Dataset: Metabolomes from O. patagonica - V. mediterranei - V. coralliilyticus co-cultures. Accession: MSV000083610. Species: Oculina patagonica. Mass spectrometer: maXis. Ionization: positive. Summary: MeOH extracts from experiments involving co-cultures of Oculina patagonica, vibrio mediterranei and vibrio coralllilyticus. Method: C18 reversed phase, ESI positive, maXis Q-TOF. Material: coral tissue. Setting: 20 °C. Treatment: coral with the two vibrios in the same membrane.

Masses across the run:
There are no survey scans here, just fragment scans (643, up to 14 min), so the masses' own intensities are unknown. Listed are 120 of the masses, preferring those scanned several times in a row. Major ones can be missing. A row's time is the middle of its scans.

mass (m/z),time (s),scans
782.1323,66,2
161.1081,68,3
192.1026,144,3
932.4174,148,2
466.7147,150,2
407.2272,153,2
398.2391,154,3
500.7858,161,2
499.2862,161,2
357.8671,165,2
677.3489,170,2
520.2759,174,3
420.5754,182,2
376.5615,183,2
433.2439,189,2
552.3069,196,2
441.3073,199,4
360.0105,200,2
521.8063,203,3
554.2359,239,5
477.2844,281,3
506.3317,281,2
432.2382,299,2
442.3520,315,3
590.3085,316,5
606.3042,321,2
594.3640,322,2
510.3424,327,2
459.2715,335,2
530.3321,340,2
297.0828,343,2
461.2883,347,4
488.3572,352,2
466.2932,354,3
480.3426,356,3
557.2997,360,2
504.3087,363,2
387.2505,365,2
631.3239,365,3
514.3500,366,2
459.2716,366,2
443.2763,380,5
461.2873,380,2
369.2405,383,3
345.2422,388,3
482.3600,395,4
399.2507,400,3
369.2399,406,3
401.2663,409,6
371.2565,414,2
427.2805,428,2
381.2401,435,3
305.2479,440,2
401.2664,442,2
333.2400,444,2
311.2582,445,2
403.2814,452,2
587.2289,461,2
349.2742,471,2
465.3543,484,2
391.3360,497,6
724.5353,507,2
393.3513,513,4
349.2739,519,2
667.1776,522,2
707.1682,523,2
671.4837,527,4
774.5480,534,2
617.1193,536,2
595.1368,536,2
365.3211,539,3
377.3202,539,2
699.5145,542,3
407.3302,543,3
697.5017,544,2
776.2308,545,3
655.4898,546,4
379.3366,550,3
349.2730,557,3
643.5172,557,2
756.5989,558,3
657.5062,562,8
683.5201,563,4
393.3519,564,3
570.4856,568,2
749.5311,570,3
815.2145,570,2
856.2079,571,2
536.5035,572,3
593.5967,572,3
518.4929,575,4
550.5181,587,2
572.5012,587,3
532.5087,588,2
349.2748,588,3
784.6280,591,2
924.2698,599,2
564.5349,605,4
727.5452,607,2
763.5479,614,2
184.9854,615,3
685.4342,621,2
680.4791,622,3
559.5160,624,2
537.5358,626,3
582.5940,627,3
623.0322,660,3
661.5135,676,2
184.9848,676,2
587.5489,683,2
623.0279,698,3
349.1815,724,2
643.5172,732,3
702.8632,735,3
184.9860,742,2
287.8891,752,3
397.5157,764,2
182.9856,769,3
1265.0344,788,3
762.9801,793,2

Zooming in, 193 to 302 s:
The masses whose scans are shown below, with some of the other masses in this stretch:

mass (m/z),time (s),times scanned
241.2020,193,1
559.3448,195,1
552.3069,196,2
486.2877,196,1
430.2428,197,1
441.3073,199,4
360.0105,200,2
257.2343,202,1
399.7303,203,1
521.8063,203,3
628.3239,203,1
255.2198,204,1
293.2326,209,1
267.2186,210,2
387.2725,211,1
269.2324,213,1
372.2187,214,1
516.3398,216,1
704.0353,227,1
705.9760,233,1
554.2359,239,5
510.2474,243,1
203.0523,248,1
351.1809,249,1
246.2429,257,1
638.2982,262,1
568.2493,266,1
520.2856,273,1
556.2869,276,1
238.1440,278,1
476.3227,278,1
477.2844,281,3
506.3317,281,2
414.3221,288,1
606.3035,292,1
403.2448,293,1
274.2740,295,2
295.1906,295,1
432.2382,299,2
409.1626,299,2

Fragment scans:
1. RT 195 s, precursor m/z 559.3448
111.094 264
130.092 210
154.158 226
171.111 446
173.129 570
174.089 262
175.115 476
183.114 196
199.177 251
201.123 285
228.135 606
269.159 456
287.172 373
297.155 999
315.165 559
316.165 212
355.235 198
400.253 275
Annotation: Ion formula probably C25H47N6O8+.
Annotated peaks:
173.129 C8H17N2O2+
183.114 C9H15N2O2+
201.123 C9H17N2O3+
228.135 C10H18N3O3+
287.172 C12H23N4O4+

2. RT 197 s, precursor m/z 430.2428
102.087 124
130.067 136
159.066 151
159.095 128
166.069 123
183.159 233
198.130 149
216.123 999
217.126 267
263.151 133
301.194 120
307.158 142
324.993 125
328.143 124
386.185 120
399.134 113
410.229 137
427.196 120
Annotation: Ion formula C21H36NO8+; adduct and structure open. This scan alone may not settle the call.

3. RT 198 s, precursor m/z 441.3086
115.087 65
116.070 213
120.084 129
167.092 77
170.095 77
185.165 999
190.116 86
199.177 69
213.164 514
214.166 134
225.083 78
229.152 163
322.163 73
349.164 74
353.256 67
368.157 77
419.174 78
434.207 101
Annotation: Small ions: 116.070 C5H10NO2+, 115.087 C5H11N2O+.

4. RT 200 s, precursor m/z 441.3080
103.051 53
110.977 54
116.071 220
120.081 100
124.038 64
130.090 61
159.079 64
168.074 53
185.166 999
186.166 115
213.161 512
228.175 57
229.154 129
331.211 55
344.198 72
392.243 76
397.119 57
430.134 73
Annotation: Small ions: 120.081 C8H10N+, 116.071 C5H10NO2+.

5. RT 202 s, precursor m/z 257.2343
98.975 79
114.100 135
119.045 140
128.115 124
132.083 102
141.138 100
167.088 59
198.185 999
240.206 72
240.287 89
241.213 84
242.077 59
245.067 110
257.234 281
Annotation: Likely formula C13H28N4O ([M+H]+, ion C13H29N4O+).
Annotated peaks:
141.138 C8H17N2+ loss of C5H12N2O
198.185 C12H24NO+ loss of CH5N3
240.206 C13H26N3O+ loss of NH3
257.234 precursor
Candidates for C13H28N4O [M+H]+, with the chance of each:
CCCCCCCC(=O)NCCCCNC(=N)N (in silico): 21%
other: 79%

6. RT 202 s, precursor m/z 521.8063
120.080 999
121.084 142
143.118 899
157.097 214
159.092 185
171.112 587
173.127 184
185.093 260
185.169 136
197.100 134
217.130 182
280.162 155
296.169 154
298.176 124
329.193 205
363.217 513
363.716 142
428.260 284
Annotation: No confident match or formula.

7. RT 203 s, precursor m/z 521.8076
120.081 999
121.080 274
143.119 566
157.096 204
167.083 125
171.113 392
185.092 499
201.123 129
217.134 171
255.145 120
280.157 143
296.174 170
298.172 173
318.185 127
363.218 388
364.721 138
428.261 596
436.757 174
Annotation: Small ions: 120.081 C8H10N+. Commonly read as 120.081 (phenylalanine immonium), though other structures fit.

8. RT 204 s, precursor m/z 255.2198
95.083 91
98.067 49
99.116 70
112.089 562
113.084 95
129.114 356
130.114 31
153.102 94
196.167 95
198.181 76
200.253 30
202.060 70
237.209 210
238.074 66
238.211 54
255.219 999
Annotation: Likely formula C13H26N4O ([M+H]+, ion C13H27N4O+).
Annotated peaks:
99.116 C7H15+ loss of C6H12N4O
129.114 C5H13N4+ loss of C8H14O
153.102 C8H13N2O+ loss of C5H14N2
237.209 C13H25N4+ loss of H2O
255.219 precursor
Candidates for C13H26N4O [M+H]+, with the chance of each:
CCCCCCCC(=O)NCCC1CN=C(N)N1 (in silico): 12%
other: 88%

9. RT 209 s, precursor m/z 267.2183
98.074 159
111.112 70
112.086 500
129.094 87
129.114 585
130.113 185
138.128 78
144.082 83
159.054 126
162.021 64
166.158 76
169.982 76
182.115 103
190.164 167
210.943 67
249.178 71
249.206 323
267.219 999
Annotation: Small ions: 138.128 C9H16N+.

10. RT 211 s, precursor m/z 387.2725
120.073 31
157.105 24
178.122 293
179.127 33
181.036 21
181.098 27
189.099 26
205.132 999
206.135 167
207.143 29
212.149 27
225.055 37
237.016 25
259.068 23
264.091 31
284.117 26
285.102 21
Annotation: Ion formula C20H36N4NaO2+; adduct and structure open.
Annotated peaks:
205.132 C10H18N2NaO+ loss of C10H18N2O

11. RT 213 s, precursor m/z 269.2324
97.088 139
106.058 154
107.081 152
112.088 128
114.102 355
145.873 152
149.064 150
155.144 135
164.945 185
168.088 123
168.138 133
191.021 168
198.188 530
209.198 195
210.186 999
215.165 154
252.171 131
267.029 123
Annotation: Ion formula probably C14H29N4O+. Some main peaks are unassigned, so the spectrum may be mixed.

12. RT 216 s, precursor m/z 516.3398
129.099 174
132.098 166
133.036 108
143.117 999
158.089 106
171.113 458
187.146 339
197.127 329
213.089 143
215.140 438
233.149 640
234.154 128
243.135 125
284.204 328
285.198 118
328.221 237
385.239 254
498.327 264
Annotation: Unassigned.

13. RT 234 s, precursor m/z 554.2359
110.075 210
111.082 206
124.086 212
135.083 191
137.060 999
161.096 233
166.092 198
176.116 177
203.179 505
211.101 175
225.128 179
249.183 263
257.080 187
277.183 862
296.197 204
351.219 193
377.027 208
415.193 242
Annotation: Small ions: 111.082 C7H11O+.

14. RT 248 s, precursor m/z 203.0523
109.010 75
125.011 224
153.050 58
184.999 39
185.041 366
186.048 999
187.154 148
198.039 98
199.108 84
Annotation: [M+H]+ of C12H10OS; best candidate, uncertain: Diphenylsulfoxide, [O-][S+](c1ccccc1)c1ccccc1. This scan alone may not settle the call.
Annotated peaks:
109.010 C6H5S+ loss of C6H6O
185.041 C12H9S+ loss of H2O
Candidates for C12H10OS [M+H]+, with the chance of each:
Diphenylsulfoxide, [O-][S+](c1ccccc1)c1ccccc1: 61%
other: 39%

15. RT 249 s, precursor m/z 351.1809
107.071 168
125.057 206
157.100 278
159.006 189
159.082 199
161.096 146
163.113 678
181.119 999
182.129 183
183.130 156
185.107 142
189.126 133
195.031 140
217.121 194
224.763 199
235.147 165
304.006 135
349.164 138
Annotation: Ion formula probably C19H27O6+. This ion alone may not settle the call. Some main peaks are unassigned, so the spectrum may be mixed.

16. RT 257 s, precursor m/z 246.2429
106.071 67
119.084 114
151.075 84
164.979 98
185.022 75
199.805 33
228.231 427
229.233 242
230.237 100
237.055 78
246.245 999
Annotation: Ion formula probably C14H32NO2+.

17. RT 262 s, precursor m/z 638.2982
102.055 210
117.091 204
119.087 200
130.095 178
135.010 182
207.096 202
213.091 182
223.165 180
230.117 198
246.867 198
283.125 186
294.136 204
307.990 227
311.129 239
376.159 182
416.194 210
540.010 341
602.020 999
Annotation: Small ions: 119.087 C9H11+, 102.055 C4H8NO2+.

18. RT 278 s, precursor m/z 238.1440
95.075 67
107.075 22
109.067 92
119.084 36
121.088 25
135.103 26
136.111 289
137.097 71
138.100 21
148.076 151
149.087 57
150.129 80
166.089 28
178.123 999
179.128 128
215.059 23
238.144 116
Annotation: Likely formula C13H19NO3 ([M+H]+, ion C13H20NO3+).
Annotated peaks:
136.111 C9H14N+ loss of C4H6O3
137.097 C9H13O+ loss of C4H7NO2
148.076 C9H10NO+ loss of C4H10O2
150.129 C10H16N+ loss of C3H4O3
178.123 C11H16NO+ loss of C2H4O2
238.144 precursor

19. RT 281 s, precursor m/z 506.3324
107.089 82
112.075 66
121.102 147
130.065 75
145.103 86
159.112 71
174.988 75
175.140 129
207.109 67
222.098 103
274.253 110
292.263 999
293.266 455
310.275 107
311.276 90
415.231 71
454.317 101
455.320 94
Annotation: Small ions: 130.065 C9H8N+, 121.102 C9H13+.

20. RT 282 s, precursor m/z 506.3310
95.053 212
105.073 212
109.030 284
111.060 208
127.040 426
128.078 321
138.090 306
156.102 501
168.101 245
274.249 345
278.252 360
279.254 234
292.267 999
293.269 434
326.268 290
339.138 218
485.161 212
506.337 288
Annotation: Precursor loses C6H12O6 to 326.268.

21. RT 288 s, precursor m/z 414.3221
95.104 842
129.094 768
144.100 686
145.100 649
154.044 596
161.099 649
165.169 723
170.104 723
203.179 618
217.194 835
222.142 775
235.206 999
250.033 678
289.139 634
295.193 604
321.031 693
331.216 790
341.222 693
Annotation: No confident match or formula.

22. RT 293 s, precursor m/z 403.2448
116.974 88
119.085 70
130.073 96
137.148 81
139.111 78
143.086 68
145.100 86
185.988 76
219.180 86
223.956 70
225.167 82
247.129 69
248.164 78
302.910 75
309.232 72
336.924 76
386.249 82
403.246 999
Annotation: Ion formula probably C22H36NaO5+. This scan alone may not settle the call.

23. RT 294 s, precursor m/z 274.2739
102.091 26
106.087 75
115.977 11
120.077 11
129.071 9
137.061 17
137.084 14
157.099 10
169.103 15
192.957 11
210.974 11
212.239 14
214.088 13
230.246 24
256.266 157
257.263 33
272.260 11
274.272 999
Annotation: Ion formula C16H36NO2+; adduct and structure open.
Annotated peaks:
102.091 C5H12NO+ loss of C11H24O
106.087 C4H12NO2+ loss of C12H24
212.239 C14H30N+ loss of C2H6O2
256.266 C16H34NO+ loss of H2O
274.272 precursor
Candidates, with the chance of each:
Palmitic acid, CCCCCCCCCCCCCCCC(=O)O as [M+NH4]+: 24%
Lauryldiethanolamine, CCCCCCCCCCCCN(CCO)CCO as [M+H]+: 5%
other: 71%

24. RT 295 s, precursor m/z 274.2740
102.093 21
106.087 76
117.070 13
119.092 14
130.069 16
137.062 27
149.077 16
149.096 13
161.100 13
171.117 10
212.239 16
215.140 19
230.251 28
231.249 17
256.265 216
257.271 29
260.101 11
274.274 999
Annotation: Likely formula C16H35NO2 ([M+H]+, ion C16H36NO2+).
Annotated peaks:
106.087 C4H12NO2+ loss of C12H24
256.265 C16H34NO+ loss of H2O
274.274 precursor
Candidates, with the chance of each:
Palmitic acid, CCCCCCCCCCCCCCCC(=O)O as [M+NH4]+: 8%
Lauryldiethanolamine, CCCCCCCCCCCCN(CCO)CCO as [M+H]+: 4%
other: 88%

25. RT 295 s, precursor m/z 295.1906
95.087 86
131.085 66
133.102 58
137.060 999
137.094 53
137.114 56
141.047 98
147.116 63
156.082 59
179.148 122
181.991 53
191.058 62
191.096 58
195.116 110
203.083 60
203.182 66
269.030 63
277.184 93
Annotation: Likely formula C17H26O4 ([M+H]+, ion C17H27O4+).
Annotated peaks:
95.087 C7H11+
131.085 C10H11+ loss of C7H16O4
133.102 C10H13+ loss of C7H14O4
137.060 C8H9O2+ loss of C9H18O2
147.116 C11H15+ loss of C6H12O4
195.116 C15H15+

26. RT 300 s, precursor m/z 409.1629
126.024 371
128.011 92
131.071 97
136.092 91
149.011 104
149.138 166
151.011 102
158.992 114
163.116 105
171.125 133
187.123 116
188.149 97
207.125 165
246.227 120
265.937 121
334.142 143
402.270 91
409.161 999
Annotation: Ion formula C22H26NaO6+; adduct and structure open. This ion alone may not settle the call. Some main peaks are unassigned, so the spectrum may be mixed.

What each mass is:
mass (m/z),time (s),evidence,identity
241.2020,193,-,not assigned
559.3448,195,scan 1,tentatively C25H47N6O8+
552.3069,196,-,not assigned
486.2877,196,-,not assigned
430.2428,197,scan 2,probably C21H36NO8+
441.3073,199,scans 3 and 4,not assigned
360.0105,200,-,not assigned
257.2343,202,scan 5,probably C13H28N4O [M+H]+
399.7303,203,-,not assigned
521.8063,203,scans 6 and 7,not assigned
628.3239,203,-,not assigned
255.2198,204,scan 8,probably C13H26N4O [M+H]+
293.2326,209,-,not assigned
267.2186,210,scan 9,not assigned
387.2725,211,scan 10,C20H36N4NaO2+
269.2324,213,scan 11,tentatively C14H29N4O+ (the spectrum may be mixed)
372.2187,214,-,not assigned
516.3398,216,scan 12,not assigned
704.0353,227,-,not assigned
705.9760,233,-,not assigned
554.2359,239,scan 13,not assigned
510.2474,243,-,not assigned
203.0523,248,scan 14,"tentatively Diphenylsulfoxide, C12H10OS [M+H]+, usually a lab contaminant"
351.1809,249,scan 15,tentatively C19H27O6+ (the spectrum may be mixed)
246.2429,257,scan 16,tentatively C14H32NO2+
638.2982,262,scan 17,not assigned
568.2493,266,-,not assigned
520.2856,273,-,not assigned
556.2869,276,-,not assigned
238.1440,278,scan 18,probably C13H19NO3 [M+H]+
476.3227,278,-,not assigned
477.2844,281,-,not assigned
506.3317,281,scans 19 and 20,not assigned
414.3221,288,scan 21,not assigned
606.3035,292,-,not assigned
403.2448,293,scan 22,tentatively C22H36NaO5+
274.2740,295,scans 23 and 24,probably C16H35NO2 [M+H]+
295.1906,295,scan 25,probably C17H26O4 [M+H]+
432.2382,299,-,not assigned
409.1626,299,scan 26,probably C22H26NaO6+ (the spectrum may be mixed)